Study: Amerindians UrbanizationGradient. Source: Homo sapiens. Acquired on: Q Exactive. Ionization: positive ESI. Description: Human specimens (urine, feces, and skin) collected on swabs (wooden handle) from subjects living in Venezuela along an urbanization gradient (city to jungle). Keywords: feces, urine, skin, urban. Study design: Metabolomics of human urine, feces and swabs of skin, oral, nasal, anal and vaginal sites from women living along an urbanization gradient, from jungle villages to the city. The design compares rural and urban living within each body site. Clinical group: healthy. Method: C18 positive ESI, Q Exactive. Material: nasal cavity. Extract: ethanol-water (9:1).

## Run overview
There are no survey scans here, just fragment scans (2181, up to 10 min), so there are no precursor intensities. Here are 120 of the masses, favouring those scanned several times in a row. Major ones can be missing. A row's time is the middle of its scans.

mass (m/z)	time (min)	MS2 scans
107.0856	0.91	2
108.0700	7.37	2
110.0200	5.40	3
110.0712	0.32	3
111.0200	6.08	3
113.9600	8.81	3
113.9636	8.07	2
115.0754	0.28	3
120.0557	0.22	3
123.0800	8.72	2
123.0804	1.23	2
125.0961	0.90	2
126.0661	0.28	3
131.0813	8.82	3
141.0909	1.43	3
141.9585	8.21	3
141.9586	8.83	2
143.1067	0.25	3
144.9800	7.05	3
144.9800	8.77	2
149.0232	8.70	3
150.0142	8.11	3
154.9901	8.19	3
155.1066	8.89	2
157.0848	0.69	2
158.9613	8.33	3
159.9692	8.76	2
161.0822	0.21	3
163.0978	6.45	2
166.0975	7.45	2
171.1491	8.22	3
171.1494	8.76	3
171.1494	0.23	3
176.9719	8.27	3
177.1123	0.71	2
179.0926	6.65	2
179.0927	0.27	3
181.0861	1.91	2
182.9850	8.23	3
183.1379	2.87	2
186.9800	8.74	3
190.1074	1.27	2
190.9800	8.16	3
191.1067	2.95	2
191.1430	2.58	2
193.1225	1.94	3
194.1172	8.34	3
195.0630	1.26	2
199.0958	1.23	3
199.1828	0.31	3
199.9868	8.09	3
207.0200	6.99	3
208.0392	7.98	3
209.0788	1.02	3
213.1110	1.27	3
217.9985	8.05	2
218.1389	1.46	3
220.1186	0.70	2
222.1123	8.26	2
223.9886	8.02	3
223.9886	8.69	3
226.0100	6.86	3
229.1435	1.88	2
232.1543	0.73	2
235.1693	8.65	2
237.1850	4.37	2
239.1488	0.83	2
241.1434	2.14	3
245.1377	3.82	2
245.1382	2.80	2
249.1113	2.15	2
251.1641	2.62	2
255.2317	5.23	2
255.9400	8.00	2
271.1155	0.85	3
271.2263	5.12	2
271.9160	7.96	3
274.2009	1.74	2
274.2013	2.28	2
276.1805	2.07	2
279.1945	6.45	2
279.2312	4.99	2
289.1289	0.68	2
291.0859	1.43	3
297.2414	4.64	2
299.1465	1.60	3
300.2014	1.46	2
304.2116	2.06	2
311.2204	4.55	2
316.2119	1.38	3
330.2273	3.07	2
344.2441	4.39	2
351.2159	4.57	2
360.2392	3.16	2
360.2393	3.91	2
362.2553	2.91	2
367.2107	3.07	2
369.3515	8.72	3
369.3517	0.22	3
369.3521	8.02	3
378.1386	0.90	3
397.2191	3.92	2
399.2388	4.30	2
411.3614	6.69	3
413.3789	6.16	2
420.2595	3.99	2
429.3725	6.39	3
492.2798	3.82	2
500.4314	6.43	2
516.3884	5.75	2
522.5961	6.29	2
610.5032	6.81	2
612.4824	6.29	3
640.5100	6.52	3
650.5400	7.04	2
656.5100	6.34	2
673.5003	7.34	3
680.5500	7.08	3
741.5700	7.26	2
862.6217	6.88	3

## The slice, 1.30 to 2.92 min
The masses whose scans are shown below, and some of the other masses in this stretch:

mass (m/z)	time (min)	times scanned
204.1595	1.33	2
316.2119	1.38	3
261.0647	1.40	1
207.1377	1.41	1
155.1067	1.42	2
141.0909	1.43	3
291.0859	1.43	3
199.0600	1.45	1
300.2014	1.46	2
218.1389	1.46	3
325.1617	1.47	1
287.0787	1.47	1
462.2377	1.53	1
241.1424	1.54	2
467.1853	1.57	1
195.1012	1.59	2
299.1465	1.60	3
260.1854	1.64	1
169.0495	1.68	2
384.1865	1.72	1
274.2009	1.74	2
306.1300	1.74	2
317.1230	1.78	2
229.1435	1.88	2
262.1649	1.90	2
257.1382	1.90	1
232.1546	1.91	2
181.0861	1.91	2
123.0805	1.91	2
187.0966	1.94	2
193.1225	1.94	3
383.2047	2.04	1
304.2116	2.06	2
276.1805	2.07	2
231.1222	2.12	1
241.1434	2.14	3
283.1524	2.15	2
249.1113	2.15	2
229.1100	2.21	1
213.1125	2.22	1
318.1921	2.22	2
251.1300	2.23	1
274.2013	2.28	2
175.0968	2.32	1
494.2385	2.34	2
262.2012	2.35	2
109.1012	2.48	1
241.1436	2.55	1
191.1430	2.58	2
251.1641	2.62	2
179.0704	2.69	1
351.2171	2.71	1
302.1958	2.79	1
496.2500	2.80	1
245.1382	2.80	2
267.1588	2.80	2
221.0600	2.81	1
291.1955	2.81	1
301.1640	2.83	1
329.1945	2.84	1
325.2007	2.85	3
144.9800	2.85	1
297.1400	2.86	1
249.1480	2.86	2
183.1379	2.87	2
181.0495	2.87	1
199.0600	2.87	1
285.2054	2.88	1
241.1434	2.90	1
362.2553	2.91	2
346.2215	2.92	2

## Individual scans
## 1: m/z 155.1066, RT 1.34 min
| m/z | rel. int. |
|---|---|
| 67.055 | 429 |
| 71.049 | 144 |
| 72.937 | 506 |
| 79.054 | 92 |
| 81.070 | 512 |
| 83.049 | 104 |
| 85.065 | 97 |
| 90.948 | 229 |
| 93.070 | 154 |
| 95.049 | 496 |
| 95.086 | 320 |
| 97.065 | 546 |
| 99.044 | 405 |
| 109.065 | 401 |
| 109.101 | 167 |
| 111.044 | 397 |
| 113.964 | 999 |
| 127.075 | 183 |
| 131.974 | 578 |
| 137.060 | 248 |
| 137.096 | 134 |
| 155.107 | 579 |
C9H15O2+; most likely C9H14O2 as [M+H]+. No structure assigned.
Fragment ions: 155.107 precursor | 137.096 C9H13O+ (loss of H2O) | 127.075 C7H11O2+ (loss of C2H4) | 111.044 C6H7O2+ (loss of C3H8) | 109.101 C8H13+ (loss of CH2O2) | 109.065 C7H9O+ (loss of C2H6O) | 99.044 C5H7O2+ (loss of C4H8) | 97.065 C6H9O+ (loss of C3H6O) | 95.086 C7H11+ (loss of C2H4O2) | 95.049 C6H7O+ (loss of C3H8O) | 93.070 C7H9+ (loss of C2H6O2) | 85.065 C5H9O+ (loss of C4H6O) | 83.049 C5H7O+ (loss of C4H8O) | 81.070 C6H9+ (loss of C3H6O2) | 79.054 C6H7+ (loss of C3H8O2) | 71.049 C4H7O+ (loss of C5H8O) | 67.055 C5H7+ (loss of C4H8O2)

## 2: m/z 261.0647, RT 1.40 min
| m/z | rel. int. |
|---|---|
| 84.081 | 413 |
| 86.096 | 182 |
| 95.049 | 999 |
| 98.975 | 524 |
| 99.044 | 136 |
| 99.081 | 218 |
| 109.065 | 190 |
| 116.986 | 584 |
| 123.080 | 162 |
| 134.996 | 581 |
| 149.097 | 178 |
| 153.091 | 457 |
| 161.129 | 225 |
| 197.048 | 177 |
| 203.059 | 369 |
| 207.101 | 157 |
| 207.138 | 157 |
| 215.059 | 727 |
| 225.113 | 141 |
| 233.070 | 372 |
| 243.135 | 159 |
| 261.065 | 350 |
Probably not a sample metabolite as such: calcium adduct ion, CaC9H17O6+.

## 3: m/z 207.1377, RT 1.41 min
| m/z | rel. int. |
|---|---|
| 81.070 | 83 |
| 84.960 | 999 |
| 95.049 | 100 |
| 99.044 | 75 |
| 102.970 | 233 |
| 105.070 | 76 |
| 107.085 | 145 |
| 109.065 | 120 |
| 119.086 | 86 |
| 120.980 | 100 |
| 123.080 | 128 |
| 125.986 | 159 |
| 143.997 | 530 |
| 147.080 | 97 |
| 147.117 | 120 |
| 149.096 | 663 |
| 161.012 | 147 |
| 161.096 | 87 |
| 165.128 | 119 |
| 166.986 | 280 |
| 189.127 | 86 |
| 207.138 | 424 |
Ion formula C13H19O2+; adduct and structure open. Some main peaks are unassigned, so the spectrum may be mixed.

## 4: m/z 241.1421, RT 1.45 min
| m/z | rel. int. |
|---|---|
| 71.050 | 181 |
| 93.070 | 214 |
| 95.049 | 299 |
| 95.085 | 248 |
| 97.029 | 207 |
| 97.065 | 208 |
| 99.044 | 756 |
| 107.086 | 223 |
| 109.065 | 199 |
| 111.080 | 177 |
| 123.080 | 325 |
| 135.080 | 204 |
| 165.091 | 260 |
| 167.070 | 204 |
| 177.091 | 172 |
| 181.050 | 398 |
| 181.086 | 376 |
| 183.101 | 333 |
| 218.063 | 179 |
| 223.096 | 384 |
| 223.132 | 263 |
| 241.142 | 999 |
Ion formula C13H21O4+; adduct and structure open. This scan alone may not settle the call.
Structure candidates for C13H20O4 [M+H]+, most likely first: tridecane-2,5,8,11-tetrone, CCC(=O)CCC(=O)CCC(=O)CCC(C)=O, p=8% | tridecane-2,5,8,12-tetrone, CC(=O)CCCC(=O)CCC(=O)CCC(C)=O, p=5% | tridecane-2,5,9,12-tetrone, CC(=O)CCC(=O)CCCC(=O)CCC(C)=O, p=5% | other, p=82%
Fragment ions: 241.142 precursor | 223.132 C13H19O3+ (loss of H2O) | 183.101 C10H15O3+ (loss of C3H6O) | 181.086 C10H13O3+ (loss of C3H8O) | 177.091 C11H13O2+ | 167.070 C9H11O3+ (loss of C4H10O) | 165.091 C10H13O2+ (loss of C3H8O2) | 111.080 C7H11O+ | 109.065 C7H9O+ | 107.086 C8H11+ | 99.044 C5H7O2+ | 97.065 C6H9O+ | 97.029 C5H5O2+ | 95.085 C7H11+ | 95.049 C6H7O+ | 93.070 C7H9+ | 71.050 C4H7O+

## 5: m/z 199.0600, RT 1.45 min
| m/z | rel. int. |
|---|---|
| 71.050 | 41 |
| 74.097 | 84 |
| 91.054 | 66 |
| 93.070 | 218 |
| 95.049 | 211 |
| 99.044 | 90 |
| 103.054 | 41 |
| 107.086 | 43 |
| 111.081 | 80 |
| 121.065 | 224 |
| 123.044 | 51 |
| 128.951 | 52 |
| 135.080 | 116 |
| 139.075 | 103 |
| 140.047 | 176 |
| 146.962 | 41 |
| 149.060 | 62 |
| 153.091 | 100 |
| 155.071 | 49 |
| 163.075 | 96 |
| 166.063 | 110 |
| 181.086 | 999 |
C9H11O5+; most likely C9H10O5 as [M+H]+. No structure assigned.

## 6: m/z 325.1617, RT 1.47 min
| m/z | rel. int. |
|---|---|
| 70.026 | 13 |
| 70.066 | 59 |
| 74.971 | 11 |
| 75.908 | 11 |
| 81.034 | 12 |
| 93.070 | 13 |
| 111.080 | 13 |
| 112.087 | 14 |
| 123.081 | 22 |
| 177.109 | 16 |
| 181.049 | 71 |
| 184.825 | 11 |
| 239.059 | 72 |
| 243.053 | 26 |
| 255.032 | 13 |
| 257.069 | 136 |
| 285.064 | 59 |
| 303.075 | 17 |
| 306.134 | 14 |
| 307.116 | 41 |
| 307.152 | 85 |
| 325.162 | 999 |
Neutral losses: H2O to 307.152. Low-mass fragments fit 93.070 C7H9+, 70.066 C4H8N+.

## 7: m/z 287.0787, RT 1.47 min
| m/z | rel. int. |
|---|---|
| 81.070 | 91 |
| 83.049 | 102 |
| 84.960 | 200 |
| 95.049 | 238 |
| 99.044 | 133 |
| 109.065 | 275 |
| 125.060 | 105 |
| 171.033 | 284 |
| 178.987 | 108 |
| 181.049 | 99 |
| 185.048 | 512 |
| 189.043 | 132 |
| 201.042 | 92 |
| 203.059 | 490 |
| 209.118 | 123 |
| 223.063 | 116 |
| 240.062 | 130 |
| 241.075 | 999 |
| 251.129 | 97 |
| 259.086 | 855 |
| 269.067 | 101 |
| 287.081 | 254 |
Reads as metal adduct ion.

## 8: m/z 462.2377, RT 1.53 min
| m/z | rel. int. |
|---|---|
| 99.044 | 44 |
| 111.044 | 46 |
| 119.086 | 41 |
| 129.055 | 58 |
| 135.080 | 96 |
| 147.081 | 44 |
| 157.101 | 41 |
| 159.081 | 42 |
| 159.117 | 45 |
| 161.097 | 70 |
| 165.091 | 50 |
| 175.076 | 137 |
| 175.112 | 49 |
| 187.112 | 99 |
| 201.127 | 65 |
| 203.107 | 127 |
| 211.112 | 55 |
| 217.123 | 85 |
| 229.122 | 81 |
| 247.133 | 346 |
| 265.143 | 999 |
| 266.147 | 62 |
Candidate ion formulas, none certain: C27H32N3O4+ 0.21.

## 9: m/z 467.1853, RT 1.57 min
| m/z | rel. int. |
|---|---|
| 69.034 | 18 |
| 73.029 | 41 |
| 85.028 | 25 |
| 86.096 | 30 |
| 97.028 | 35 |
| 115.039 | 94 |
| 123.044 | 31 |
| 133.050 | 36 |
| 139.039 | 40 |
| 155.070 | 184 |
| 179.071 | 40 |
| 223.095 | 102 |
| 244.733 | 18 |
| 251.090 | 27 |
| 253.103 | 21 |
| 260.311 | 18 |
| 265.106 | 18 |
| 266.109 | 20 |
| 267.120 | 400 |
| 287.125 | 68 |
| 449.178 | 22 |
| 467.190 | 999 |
Ion formula probably C21H32NaO10+. This scan alone may not settle the call.
Fragment ions: 467.190 precursor | 449.178 C21H30NaO9+ (loss of H2O) | 287.125 C15H20NaO4+ | 267.120 C12H20NaO5+ | 253.103 C20H13+ | 223.095 C10H16NaO4+ | 179.071 C10H11O3+ | 155.070 C8H11O3+ | 139.039 C7H7O3+ | 133.050 C5H9O4+ | 123.044 C7H7O2+ | 115.039 C5H7O3+ | 97.028 C5H5O2+ | 85.028 C4H5O2+ | 73.029 C3H5O2+ | 69.034 C4H5O+

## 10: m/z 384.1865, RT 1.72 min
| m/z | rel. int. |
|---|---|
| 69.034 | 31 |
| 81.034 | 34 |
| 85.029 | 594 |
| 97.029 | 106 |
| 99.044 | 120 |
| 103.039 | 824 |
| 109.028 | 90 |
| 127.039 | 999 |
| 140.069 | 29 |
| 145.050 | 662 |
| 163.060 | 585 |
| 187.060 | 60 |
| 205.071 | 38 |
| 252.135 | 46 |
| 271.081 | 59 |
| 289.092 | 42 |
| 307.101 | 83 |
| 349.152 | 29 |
C15H30NO10+; most likely C15H26O10 as [M+NH4]+. No structure assigned. Class: Saccharolipids. This scan alone may not settle the call.
Structure candidates for C15H26O10 [M+NH4]+, most likely first: CC(C)OC1OC(COC(=O)CC(C)(O)CC(=O)O)C(O)C(O)C1O, p=18% | CC(C)OC1OC(CO)C(OC(=O)CC(C)(O)CC(=O)O)C(O)C1O, p=10% | other, p=72%
Fragment ions: 307.101 C12H19O9+ | 289.092 C12H17O8+ | 271.081 C12H15O7+ | 187.060 C8H11O5+ | 163.060 C6H11O5+ | 145.050 C6H9O4+ | 127.039 C6H7O3+ | 109.028 C6H5O2+ | 103.039 C4H7O3+ | 99.044 C5H7O2+ | 97.029 C5H5O2+ | 85.029 C4H5O2+

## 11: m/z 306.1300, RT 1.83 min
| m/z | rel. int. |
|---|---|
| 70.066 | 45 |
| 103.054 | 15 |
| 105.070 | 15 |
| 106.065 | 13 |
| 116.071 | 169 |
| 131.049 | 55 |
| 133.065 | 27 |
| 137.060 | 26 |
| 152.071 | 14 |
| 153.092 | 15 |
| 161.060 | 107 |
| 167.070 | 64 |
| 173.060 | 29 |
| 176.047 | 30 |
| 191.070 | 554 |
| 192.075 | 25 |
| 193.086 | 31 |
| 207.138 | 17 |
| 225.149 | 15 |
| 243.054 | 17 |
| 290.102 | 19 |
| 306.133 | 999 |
Low-mass fragments fit 116.071 C5H10NO2+, 70.066 C4H8N+.

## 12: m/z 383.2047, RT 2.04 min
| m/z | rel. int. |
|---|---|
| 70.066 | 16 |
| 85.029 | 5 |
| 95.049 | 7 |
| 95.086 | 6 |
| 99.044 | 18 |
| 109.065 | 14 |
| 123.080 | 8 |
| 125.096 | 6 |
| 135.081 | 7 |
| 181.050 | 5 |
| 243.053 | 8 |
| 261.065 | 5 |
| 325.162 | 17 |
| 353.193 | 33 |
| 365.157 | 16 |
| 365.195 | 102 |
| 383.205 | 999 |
Neutral losses: H2O to 365.195, CH2O to 353.193. Low-mass fragments fit 95.086 C7H11+, 85.029 C4H5O2+, 70.066 C4H8N+.

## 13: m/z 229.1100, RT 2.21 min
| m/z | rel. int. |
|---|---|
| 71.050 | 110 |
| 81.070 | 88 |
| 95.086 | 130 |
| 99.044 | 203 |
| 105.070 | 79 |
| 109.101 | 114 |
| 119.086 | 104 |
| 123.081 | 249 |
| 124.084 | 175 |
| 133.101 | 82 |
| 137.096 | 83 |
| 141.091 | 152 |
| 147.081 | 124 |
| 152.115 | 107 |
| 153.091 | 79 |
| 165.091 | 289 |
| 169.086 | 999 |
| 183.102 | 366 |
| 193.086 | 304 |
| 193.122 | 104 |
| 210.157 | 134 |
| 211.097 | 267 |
Low-mass fragments fit 119.086 C9H11+, 109.101 C8H13+, 105.070 C8H9+, 95.086 C7H11+, 81.070 C6H9+.

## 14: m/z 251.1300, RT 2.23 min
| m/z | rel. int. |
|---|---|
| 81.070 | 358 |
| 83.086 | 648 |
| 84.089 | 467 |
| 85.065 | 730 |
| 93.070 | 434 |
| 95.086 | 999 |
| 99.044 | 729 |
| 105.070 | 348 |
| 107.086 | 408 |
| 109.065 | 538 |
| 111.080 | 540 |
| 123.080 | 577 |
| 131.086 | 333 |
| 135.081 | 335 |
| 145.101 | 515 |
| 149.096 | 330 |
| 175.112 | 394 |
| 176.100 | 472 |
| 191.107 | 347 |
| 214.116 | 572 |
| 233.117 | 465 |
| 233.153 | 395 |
Low-mass fragments fit 145.101 C11H13+, 131.086 C10H11+, 107.086 C8H11+, 105.070 C8H9+, 95.086 C7H11+, 93.070 C7H9+, 83.086 C6H11+, 81.070 C6H9+.

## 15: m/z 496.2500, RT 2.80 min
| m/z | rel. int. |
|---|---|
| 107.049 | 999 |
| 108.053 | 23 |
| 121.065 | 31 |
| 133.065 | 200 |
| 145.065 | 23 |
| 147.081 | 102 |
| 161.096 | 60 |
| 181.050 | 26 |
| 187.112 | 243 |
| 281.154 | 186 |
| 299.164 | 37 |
[M+NH4]+ of C25H34O9; a weak lead is OCC1OC(OC(CCc2ccc(O)cc2)CC(O)CCc2ccc(O)cc2)C(O)C(O)C1O or something close to it.
Fragment ions: 187.112 C13H15O+ | 161.096 C11H13O+ | 147.081 C10H11O+ | 133.065 C9H9O+ | 107.049 C7H7O+

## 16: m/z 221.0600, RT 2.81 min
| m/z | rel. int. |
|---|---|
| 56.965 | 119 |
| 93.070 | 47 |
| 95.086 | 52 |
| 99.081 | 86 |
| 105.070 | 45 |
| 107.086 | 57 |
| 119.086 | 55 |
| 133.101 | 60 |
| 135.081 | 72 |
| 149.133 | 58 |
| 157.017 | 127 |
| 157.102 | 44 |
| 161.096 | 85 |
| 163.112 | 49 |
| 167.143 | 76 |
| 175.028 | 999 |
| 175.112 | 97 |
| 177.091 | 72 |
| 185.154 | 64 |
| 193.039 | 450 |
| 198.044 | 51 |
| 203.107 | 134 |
No confident match or formula.

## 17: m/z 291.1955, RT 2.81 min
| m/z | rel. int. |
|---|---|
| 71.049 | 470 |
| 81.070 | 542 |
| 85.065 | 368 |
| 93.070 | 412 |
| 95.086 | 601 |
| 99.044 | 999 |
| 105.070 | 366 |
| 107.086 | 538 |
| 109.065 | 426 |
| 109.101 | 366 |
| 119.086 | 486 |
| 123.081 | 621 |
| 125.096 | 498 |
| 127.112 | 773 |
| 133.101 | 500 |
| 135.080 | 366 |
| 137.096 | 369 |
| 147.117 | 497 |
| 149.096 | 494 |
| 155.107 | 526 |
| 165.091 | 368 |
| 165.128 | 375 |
C18H27O3+; most likely C18H26O3 as [M+H]+. No structure assigned.
Fragment ions: 165.128 C11H17O+ | 165.091 C10H13O2+ | 155.107 C9H15O2+ | 149.096 C10H13O+ | 147.117 C11H15+ | 137.096 C9H13O+ | 127.112 C8H15O+ | 119.086 C9H11+ | 109.101 C8H13+ | 109.065 C7H9O+ | 107.086 C8H11+ | 105.070 C8H9+ | 99.044 C5H7O2+ | 95.086 C7H11+ | 93.070 C7H9+ | 85.065 C5H9O+ | 81.070 C6H9+ | 71.049 C4H7O+

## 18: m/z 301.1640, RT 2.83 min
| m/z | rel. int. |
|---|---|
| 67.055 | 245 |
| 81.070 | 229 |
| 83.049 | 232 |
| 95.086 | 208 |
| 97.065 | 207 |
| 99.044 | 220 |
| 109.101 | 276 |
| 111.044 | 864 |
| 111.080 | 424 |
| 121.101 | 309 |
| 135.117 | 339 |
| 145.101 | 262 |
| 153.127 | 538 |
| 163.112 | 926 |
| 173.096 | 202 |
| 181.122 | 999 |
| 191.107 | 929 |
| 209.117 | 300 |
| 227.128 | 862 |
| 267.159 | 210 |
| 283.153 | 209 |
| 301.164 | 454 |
Ion formula probably C15H25O6+.
Fragment ions: 301.164 precursor | 283.153 C15H23O5+ (loss of H2O) | 227.128 C12H19O4+ (loss of C3H6O2) | 209.117 C12H17O3+ (loss of C3H8O3) | 191.107 C12H15O2+ | 181.122 C11H17O2+ | 173.096 C12H13O+ | 163.112 C11H15O+ | 153.127 C10H17O+ | 145.101 C11H13+ | 135.117 C10H15+ | 111.080 C7H11O+ | 111.044 C6H7O2+ | 109.101 C8H13+ | 99.044 C5H7O2+ | 97.065 C6H9O+ | 95.086 C7H11+ | 83.049 C5H7O+ | 81.070 C6H9+ | 67.055 C5H7+

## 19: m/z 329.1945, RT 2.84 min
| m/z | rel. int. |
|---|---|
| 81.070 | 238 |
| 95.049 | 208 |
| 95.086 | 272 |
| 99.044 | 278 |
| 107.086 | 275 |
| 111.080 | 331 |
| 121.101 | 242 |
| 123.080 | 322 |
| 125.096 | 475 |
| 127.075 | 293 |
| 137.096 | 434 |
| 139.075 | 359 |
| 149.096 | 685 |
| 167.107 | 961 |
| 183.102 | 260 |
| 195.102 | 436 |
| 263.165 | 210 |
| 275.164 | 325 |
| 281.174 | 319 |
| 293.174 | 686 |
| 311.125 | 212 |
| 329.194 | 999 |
C17H29O6+; most likely C17H28O6 as [M+H]+. No structure assigned.
Fragment ions: 329.194 precursor | 293.174 C17H25O4+ (loss of 2 H2O) | 281.174 C16H25O4+ (loss of CH4O2) | 275.164 C17H23O3+ (loss of 3 H2O) | 263.165 C16H23O3+ | 195.102 C11H15O3+ | 183.102 C10H15O3+ | 167.107 C10H15O2+ | 149.096 C10H13O+ | 139.075 C8H11O2+ | 137.096 C9H13O+ | 127.075 C7H11O2+ | 111.080 C7H11O+ | 107.086 C8H11+ | 99.044 C5H7O2+ | 95.086 C7H11+ | 95.049 C6H7O+ | 81.070 C6H9+

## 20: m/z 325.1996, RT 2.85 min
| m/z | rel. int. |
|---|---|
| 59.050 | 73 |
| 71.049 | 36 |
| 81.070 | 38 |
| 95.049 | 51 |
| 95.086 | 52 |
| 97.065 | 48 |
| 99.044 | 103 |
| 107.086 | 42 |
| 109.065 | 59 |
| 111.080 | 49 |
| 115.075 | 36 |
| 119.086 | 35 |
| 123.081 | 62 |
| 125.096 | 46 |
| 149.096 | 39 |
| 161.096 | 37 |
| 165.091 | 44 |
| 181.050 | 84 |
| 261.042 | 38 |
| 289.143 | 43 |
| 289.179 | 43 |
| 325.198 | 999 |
Neutral losses: 2 H2O to 289.179. Candidate ion formulas, none certain: C18H29O5+ 0.80. Assuming C18H29O5+: fragments: 289.179 C18H25O3+, 181.050 C9H9O4+, 165.091 C10H13O2+, 161.096 C11H13O+, 149.096 C10H13O+, 119.086 C9H11+, 115.075 C6H11O2+, 111.080 C7H11O+, 109.065 C7H9O+, 107.086 C8H11+, 99.044 C5H7O2+, 97.065 C6H9O+, 95.086 C7H11+, 95.049 C6H7O+, 81.070 C6H9+, 71.049 C4H7O+, 59.050 C3H7O+.

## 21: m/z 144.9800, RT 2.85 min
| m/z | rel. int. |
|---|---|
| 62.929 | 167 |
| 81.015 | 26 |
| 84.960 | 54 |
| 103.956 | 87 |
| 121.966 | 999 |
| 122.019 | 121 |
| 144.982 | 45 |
Reads as inorganic or metal-containing ion.

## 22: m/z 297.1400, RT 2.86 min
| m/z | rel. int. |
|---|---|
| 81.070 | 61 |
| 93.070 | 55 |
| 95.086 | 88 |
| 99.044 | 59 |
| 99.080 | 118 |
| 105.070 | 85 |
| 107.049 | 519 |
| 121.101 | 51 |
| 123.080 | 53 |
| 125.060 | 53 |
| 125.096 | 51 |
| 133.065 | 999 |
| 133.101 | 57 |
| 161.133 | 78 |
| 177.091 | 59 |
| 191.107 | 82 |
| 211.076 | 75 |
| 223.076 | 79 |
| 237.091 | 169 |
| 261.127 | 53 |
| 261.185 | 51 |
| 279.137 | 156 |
Low-mass fragments fit 105.070 C8H9+, 95.086 C7H11+, 93.070 C7H9+, 81.070 C6H9+.

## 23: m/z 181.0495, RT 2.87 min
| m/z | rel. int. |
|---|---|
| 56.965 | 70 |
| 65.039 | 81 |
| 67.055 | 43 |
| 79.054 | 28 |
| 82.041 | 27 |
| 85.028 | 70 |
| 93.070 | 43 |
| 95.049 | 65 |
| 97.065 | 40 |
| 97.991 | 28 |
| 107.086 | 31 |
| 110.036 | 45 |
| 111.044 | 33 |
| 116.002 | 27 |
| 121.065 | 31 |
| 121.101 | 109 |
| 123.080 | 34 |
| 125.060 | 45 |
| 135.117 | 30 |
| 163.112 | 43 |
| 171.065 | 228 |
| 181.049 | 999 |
Tentatively Syringic acid, COc1cc(C(=O)O)cc(OC)c1O (C9H10O5, [M+H-H2O]+).
Structure candidates for C9H10O5 [M+H-H2O]+, most likely first: Syringic acid, COc1cc(C(=O)O)cc(OC)c1O, p=56% | 3-Hydroxy-4,5-dimethoxybenzoic acid, COc1cc(C(=O)O)cc(O)c1OC, p=5% | other, p=39%
Fragment ions: 181.049 precursor | 125.060 C7H9O2+ (loss of C2O2) | 111.044 C6H7O2+ (loss of C3H2O2) | 110.036 C6H6O2+• | 97.065 C6H9O+ (loss of C3O3) | 95.049 C6H7O+ (loss of C3H2O3) | 93.070 C7H9+ (loss of C2O4) | 85.028 C4H5O2+ (loss of C5H4O2) | 79.054 C6H7+ | 67.055 C5H7+ | 65.039 C5H5+

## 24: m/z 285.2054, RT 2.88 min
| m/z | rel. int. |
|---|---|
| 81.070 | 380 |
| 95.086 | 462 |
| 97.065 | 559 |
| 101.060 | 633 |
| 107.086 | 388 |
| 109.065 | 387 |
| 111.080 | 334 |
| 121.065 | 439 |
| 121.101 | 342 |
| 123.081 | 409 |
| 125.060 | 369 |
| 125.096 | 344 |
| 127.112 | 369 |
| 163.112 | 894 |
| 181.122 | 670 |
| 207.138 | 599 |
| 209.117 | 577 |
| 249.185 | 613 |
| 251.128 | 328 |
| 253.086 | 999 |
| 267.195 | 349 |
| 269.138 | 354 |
Neutral losses: H2O to 267.195, 2 H2O to 249.185. Low-mass fragments fit 107.086 C8H11+, 95.086 C7H11+, 81.070 C6H9+.

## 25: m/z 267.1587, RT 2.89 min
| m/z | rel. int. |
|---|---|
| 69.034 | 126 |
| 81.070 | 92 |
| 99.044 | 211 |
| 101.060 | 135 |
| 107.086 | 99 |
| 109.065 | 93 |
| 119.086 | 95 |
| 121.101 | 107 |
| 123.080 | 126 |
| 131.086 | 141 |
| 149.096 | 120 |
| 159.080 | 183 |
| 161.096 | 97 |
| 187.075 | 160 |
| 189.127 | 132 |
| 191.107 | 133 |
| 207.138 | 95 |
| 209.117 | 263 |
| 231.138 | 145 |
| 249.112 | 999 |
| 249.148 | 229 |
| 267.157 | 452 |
Ion formula C15H23O4+; adduct and structure open. This scan alone may not settle the call.
Structure candidates, most likely first: CC1=COC2OC3(C)CCC4C(C)CCC1C24OO3 as [M+H]+, p=10% | Dihydroartemisinin, CC1CCC2C(C)C(O)OC3OC4(C)CCC1C32OO4 as [M+H-H2O]+, p=6% | CC1CCC2C(C)C(O)OC3OCC4(C)CC1C32OO4 as [M+H-H2O]+, p=3% | other, p=81%
Fragment ions: 267.157 precursor | 249.148 C15H21O3+ (loss of H2O) | 231.138 C15H19O2+ (loss of 2 H2O) | 209.117 C12H17O3+ (loss of C3H6O) | 207.138 C13H19O2+ (loss of C2H4O2) | 191.107 C12H15O2+ (loss of C3H8O2) | 189.127 C13H17O+ (loss of C2H6O3) | 187.075 C12H11O2+ | 161.096 C11H13O+ | 149.096 C10H13O+ | 131.086 C10H11+ | 119.086 C9H11+ | 109.065 C7H9O+ | 107.086 C8H11+ | 101.060 C5H9O2+ | 99.044 C5H7O2+ | 81.070 C6H9+ | 69.034 C4H5O+

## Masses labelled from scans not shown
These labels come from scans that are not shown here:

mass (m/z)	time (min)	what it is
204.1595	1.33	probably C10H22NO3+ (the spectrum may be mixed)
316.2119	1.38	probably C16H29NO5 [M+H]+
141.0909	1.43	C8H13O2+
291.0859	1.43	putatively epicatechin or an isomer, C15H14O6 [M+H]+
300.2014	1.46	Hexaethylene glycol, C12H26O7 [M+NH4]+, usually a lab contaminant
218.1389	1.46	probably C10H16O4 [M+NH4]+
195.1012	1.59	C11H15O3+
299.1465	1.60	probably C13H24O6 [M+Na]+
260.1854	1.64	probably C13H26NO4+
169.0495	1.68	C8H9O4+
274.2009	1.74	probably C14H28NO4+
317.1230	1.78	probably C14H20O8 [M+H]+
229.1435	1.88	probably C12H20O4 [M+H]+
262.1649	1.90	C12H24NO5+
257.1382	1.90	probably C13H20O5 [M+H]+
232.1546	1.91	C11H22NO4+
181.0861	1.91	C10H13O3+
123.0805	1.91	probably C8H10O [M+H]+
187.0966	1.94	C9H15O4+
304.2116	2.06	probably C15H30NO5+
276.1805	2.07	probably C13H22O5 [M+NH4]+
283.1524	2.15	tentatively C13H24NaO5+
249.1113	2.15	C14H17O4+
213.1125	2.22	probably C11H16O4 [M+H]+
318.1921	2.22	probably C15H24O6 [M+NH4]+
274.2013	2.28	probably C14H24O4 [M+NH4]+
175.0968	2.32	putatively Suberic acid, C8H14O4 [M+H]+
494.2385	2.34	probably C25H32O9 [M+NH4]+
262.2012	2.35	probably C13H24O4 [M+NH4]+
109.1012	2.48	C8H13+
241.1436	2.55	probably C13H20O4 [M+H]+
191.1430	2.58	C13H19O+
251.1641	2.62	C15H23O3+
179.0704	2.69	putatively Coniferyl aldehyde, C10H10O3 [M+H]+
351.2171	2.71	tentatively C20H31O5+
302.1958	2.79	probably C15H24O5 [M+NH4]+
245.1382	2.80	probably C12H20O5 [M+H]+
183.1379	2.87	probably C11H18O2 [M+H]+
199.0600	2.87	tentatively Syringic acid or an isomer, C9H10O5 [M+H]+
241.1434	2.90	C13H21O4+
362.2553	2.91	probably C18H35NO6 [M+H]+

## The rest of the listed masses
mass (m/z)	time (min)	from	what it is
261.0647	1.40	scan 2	probably a calcium adduct ion
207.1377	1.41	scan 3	probably C13H19O2+ (the spectrum may be mixed)
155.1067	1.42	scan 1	probably C9H14O2 [M+H]+
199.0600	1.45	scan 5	probably C9H10O5 [M+H]+
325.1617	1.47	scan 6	no label
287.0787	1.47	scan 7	probably a metal adduct ion
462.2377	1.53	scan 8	no label
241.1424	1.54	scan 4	probably C13H21O4+
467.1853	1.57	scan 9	tentatively C21H32NaO10+
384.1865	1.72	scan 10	probably C15H26O10 [M+NH4]+
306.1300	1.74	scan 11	no label
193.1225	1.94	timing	probably [M+H-2H2O]+ of the molecule that gives 229.1435 (C12H20O4)
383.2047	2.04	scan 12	no label
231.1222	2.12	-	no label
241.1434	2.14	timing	probably [M+H-H2O]+ of the molecule that gives 276.1805 (C13H22O5)
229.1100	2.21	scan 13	no label
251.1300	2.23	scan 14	no label
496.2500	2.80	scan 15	tentatively OCC1OC(OC(CCc2ccc(O)cc2)CC(O)CCc2ccc(O)cc2)C(O)C(O)C1O or an isomer, C25H34O9 [M+NH4]+
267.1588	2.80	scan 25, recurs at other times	probably C15H23O4+ (perhaps background, or a peak's tail)
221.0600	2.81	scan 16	no label
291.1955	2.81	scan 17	probably C18H26O3 [M+H]+
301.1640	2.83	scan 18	tentatively C15H25O6+
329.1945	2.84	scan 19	probably C17H28O6 [M+H]+
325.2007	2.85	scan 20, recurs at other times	no label (perhaps background, or a peak's tail)
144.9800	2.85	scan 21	probably an inorganic or metal-containing ion
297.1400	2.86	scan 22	no label
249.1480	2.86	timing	probably [M+H-2H2O]+ of the molecule that gives 302.1958 (C15H24O5)
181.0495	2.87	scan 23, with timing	probably [M+H-H2O]+ of the molecule that gives 199.0600 (tentatively Syringic acid or an isomer)
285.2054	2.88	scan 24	no label
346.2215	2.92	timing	probably [M+NH4]+ of the molecule that gives 329.1945 (C17H28O6)

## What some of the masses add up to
- At 1.88 min, 2 masses probably come from one molecule, C12H20O4: 229.1435 [M+H]+ and 193.1225 [M+H-2H2O]+.
- At 2.07 min, 2 masses probably come from one molecule, C13H22O5: 276.1805 [M+NH4]+ and 241.1434 [M+H-H2O]+.
- At 2.79 min, 2 masses probably come from one molecule, C15H24O5: 302.1958 [M+NH4]+ and 249.1480 [M+H-2H2O]+.
- At 2.84 min, 2 masses probably come from one molecule, C17H28O6: 329.1945 [M+H]+ and 346.2215 [M+NH4]+.
- At 2.87 min, 2 masses probably come from one molecule, tentatively Syringic acid or an isomer (C9H10O5): 199.0600 [M+H]+ and 181.0495 [M+H-H2O]+.